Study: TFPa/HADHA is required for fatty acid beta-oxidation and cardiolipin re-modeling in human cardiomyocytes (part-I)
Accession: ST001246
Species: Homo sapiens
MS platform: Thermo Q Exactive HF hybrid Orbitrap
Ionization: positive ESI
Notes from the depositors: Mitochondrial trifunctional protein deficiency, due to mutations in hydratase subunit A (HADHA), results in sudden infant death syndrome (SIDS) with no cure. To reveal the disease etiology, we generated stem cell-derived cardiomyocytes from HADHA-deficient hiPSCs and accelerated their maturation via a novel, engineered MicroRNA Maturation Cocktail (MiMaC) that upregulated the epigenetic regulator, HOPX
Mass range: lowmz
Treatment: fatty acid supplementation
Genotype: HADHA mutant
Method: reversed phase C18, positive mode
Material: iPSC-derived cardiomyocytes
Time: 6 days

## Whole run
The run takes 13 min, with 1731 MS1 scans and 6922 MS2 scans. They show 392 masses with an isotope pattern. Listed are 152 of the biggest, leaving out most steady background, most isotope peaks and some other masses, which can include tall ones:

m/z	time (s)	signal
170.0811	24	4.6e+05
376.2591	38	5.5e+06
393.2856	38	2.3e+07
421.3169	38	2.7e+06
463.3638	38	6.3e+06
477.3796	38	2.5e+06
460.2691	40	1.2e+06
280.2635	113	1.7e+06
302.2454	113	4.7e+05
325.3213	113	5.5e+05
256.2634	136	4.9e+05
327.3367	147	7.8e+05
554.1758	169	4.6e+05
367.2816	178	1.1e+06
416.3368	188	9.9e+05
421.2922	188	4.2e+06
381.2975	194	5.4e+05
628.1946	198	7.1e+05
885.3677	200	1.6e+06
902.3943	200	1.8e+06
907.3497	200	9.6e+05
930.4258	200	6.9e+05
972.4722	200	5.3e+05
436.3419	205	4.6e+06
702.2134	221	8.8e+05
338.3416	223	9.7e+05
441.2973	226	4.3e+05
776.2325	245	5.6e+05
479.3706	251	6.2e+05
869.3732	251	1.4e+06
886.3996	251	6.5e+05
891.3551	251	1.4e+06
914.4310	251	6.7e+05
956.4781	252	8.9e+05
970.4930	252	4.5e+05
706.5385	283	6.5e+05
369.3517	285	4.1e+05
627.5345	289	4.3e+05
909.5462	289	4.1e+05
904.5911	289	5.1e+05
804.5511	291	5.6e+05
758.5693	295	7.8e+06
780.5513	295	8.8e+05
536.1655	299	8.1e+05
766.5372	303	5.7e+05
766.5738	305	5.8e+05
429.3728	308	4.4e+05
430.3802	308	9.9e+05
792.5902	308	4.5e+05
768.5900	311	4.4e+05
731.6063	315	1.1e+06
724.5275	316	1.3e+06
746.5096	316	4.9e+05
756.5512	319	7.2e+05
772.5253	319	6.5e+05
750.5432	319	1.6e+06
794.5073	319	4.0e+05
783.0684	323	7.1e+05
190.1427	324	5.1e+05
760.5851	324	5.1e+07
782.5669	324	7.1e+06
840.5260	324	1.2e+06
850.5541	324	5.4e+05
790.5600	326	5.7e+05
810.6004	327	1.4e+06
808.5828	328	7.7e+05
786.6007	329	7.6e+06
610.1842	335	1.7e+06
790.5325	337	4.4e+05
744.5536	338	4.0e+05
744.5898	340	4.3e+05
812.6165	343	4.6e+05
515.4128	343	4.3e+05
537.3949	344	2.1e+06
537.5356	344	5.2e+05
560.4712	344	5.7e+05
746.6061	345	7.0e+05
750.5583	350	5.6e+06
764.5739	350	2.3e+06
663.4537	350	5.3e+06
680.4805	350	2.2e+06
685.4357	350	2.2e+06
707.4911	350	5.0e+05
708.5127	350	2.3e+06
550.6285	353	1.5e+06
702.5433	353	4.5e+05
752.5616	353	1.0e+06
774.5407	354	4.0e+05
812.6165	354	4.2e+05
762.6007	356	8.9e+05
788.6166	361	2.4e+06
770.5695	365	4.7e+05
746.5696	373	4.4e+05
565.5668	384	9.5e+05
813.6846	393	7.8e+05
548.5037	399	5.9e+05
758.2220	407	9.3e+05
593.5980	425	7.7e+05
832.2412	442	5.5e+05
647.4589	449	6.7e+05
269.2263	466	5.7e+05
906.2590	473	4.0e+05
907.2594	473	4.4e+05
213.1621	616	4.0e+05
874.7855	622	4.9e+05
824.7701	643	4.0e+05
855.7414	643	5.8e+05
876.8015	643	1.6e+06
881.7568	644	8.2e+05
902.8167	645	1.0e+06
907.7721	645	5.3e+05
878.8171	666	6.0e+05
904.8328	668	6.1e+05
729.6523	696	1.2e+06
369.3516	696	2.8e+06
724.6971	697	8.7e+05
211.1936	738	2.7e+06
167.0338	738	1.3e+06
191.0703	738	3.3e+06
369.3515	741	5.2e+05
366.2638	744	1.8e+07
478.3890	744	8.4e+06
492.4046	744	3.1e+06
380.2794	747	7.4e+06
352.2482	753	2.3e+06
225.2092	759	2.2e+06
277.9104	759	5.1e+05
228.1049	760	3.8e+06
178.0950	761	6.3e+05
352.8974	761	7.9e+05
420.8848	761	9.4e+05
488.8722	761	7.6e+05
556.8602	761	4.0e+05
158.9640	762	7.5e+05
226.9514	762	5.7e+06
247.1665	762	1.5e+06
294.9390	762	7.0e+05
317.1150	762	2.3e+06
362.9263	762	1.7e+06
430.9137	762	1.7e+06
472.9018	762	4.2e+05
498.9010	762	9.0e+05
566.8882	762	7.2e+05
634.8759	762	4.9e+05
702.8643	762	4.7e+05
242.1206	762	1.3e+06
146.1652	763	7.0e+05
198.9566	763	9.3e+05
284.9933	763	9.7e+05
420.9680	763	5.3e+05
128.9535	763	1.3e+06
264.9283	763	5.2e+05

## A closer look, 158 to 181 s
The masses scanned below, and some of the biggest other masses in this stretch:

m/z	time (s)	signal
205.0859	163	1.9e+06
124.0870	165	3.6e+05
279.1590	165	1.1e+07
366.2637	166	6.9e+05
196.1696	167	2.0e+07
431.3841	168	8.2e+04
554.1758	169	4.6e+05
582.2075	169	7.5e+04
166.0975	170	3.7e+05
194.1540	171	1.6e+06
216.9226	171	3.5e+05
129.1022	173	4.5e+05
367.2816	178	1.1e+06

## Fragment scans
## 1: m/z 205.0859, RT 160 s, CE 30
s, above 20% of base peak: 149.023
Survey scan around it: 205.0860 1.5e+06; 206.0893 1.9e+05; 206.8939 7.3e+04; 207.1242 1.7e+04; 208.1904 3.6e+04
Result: Composition C12H13O3+; not identified further. Confidence 0.98.
Peak assignments: 149.023 C8H5O3+ (C4H8 lost)

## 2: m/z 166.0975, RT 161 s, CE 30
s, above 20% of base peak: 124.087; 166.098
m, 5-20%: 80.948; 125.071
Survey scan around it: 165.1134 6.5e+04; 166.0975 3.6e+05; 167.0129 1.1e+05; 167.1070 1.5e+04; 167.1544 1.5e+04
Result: C8H12N3O+; most likely C8H11N3O as [M+H]+. No structure assigned. Confidence 0.98. Class: Organonitrogen compounds.
Peak assignments: 124.087 C6H10N3+ (C2H2O lost); 125.071 C6H9N2O+ (C2H3N lost); 166.098 precursor

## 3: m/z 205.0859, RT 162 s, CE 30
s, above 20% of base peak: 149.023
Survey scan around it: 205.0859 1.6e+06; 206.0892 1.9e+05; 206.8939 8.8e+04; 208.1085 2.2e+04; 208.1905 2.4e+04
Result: Composition C12H13O3+; not identified further. Confidence 0.98.
Peak assignments: 149.023 C8H5O3+ (C4H8 lost)

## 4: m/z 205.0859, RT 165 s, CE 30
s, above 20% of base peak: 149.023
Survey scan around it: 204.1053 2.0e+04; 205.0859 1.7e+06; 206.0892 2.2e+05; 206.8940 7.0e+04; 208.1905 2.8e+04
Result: Composition C12H13O3+; not identified further. Confidence 0.98.
Peak assignments: 149.023 C8H5O3+ (C4H8 lost)

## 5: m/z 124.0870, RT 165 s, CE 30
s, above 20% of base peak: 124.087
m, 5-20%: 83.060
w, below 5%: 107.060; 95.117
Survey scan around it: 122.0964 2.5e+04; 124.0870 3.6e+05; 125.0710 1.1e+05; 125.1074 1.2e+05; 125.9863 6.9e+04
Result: Composition C6H10N3+; not identified further. Confidence 1.00.
Peak assignments: 83.060 C4H7N2+ (C2H3N lost); 107.060 C6H7N2+ (NH3 lost); 124.087 precursor

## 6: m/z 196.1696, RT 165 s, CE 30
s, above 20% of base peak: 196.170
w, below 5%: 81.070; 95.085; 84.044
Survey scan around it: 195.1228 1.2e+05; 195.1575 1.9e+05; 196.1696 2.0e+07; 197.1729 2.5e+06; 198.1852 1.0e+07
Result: Composition C12H22NO+; not identified further. Confidence 1.00.
Peak assignments: 81.070 C6H9+; 84.044 C4H6NO+; 95.085 C7H11+; 196.170 precursor

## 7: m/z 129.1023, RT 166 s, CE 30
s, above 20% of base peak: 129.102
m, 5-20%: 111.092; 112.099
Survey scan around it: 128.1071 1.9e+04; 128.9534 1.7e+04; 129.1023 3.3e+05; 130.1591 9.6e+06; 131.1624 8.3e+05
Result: C6H13N2O+; most likely C6H12N2O as [M+H]+. No structure assigned. Confidence 0.96.
Ranked candidates for C6H12N2O [M+H]+: N-(3,4,5,6-tetrahydro-2H-azepin-7-yl)hydroxylamine, ONC1=NCCCCC1, p=7%; 1-oxido-4-aza-1-azoniabicyclo[2.2.2]octane, [O-][N+]12CCN(CC1)CC2, p=7%; not listed, p=86%
Peak assignments: 111.092 C6H11N2+ (H2O lost); 129.102 precursor

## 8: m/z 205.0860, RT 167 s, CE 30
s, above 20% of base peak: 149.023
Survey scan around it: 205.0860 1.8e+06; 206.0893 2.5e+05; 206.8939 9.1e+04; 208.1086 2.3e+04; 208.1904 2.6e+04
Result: Composition C12H13O3+; not identified further. Confidence 0.99.
Peak assignments: 149.023 C8H5O3+ (C4H8 lost)

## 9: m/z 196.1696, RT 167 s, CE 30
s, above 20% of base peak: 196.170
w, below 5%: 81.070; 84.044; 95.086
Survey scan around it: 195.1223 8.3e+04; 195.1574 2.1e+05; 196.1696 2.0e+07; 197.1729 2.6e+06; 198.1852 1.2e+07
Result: Composition C12H22NO+; not identified further. Confidence 1.00.
Peak assignments: 81.070 C6H9+; 84.044 C4H6NO+; 95.086 C7H11+; 196.170 precursor

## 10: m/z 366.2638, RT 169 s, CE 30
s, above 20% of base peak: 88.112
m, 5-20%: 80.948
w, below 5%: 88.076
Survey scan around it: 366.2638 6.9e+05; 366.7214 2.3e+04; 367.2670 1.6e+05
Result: Tentative composition C21H36NO4+. Confidence 0.74.
Peak assignments: 88.076 C4H10NO+; 88.112 C5H14N+

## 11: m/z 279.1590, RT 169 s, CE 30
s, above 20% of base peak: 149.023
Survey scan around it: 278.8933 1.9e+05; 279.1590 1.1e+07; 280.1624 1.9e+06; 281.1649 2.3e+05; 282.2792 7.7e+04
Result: Tentatively Dibutyl phthalate, CCCCOC(=O)c1ccccc1C(=O)OCCCC or a related isomer (C16H22O4, [M+H]+). Confidence 0.61.
Ranked candidates for C16H22O4 [M+H]+: Dibutyl phthalate, CCCCOC(=O)c1ccccc1C(=O)OCCCC, p=47%; Diisobutyl phthalate, CC(C)COC(=O)c1ccccc1C(=O)OCC(C)C, p=5%; Octyl hydrogen phthalate, CCCCCCCCOC(=O)c1ccccc1C(=O)O, p=4%; Butyl isobutyl phthalate, CCCCOC(=O)c1ccccc1C(=O)OCC(C)C, p=3%; not listed, p=41%
Peak assignments: 149.023 C8H5O3+

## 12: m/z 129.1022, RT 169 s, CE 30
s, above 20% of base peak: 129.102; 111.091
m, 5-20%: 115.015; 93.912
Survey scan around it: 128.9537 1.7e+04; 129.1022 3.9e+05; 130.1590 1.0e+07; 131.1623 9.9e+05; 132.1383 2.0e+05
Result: C6H13N2O+; most likely C6H12N2O as [M+H]+. No structure assigned. Confidence 0.73.
Peak assignments: 111.091 C6H11N2+ (H2O lost); 129.102 precursor

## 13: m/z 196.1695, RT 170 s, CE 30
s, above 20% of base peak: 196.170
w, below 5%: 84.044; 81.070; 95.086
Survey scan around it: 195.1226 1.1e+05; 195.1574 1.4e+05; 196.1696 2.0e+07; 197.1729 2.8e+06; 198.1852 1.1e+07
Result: Composition C12H22NO+; not identified further. Confidence 1.00.
Peak assignments: 81.070 C6H9+; 84.044 C4H6NO+; 95.086 C7H11+; 196.170 precursor

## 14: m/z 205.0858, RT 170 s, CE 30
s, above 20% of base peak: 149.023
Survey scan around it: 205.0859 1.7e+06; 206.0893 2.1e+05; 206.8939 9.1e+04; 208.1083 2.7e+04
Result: Composition C12H13O3+; not identified further. Confidence 0.99.
Peak assignments: 149.023 C8H5O3+ (C4H8 lost)

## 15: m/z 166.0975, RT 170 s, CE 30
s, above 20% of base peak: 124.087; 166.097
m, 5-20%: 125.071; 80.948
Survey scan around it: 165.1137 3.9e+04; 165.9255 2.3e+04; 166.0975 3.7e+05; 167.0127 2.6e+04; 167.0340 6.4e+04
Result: C8H12N3O+; most likely C8H11N3O as [M+H]+. No structure assigned. Confidence 0.98. Class: Organonitrogen compounds.
Peak assignments: 124.087 C6H10N3+ (C2H2O lost); 125.071 C6H9N2O+ (C2H3N lost); 166.097 precursor

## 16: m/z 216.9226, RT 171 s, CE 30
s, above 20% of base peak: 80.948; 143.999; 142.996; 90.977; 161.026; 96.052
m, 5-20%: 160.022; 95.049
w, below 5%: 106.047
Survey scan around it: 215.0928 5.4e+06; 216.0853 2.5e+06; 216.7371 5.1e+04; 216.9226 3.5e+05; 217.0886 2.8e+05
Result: Probably not a sample metabolite as such: salt cluster ion, C2O2ClF3Na3+. Confidence 0.97.

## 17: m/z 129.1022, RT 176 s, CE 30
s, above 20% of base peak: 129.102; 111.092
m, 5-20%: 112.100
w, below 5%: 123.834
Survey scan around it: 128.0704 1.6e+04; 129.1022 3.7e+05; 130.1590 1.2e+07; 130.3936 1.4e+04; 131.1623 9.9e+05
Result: C6H13N2O+; most likely C6H12N2O as [M+H]+. No structure assigned. Confidence 0.82.
Peak assignments: 111.092 C6H11N2+ (H2O lost); 129.102 precursor

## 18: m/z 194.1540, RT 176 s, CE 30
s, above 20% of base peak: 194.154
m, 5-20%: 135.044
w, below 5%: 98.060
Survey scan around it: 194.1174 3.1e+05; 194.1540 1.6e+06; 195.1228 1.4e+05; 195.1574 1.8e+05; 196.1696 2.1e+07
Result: Composition C12H20NO+; not identified further. Possibly formed in the source.

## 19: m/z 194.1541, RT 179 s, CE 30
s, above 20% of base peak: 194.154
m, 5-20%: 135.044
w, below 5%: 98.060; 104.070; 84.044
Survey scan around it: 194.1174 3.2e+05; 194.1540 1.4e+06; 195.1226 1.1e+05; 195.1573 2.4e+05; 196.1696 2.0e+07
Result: Composition C12H20NO+; not identified further. Possibly formed in the source.

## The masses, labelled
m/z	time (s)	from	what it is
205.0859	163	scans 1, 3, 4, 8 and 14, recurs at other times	C12H13O3+ (perhaps background, or a peak's tail)
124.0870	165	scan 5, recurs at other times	C6H10N3+ (perhaps background, or a peak's tail)
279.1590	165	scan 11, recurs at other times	tentatively Dibutyl phthalate or an isomer, C16H22O4 [M+H]+, usually a lab contaminant (perhaps background, or a peak's tail)
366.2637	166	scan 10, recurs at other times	tentatively C21H36NO4+ (perhaps background, or a peak's tail)
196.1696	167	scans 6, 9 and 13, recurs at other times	C12H22NO+ (perhaps background, or a peak's tail)
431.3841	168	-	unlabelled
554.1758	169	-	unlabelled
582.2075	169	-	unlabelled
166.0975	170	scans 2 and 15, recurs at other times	probably C8H11N3O [M+H]+ (perhaps background, or a peak's tail)
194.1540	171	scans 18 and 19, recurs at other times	probably C12H20NO+ (perhaps background, or a peak's tail)
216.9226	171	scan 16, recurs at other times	probably a salt cluster ion (perhaps background, or a peak's tail)
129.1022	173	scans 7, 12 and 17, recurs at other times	probably C6H12N2O [M+H]+ (perhaps background, or a peak's tail)
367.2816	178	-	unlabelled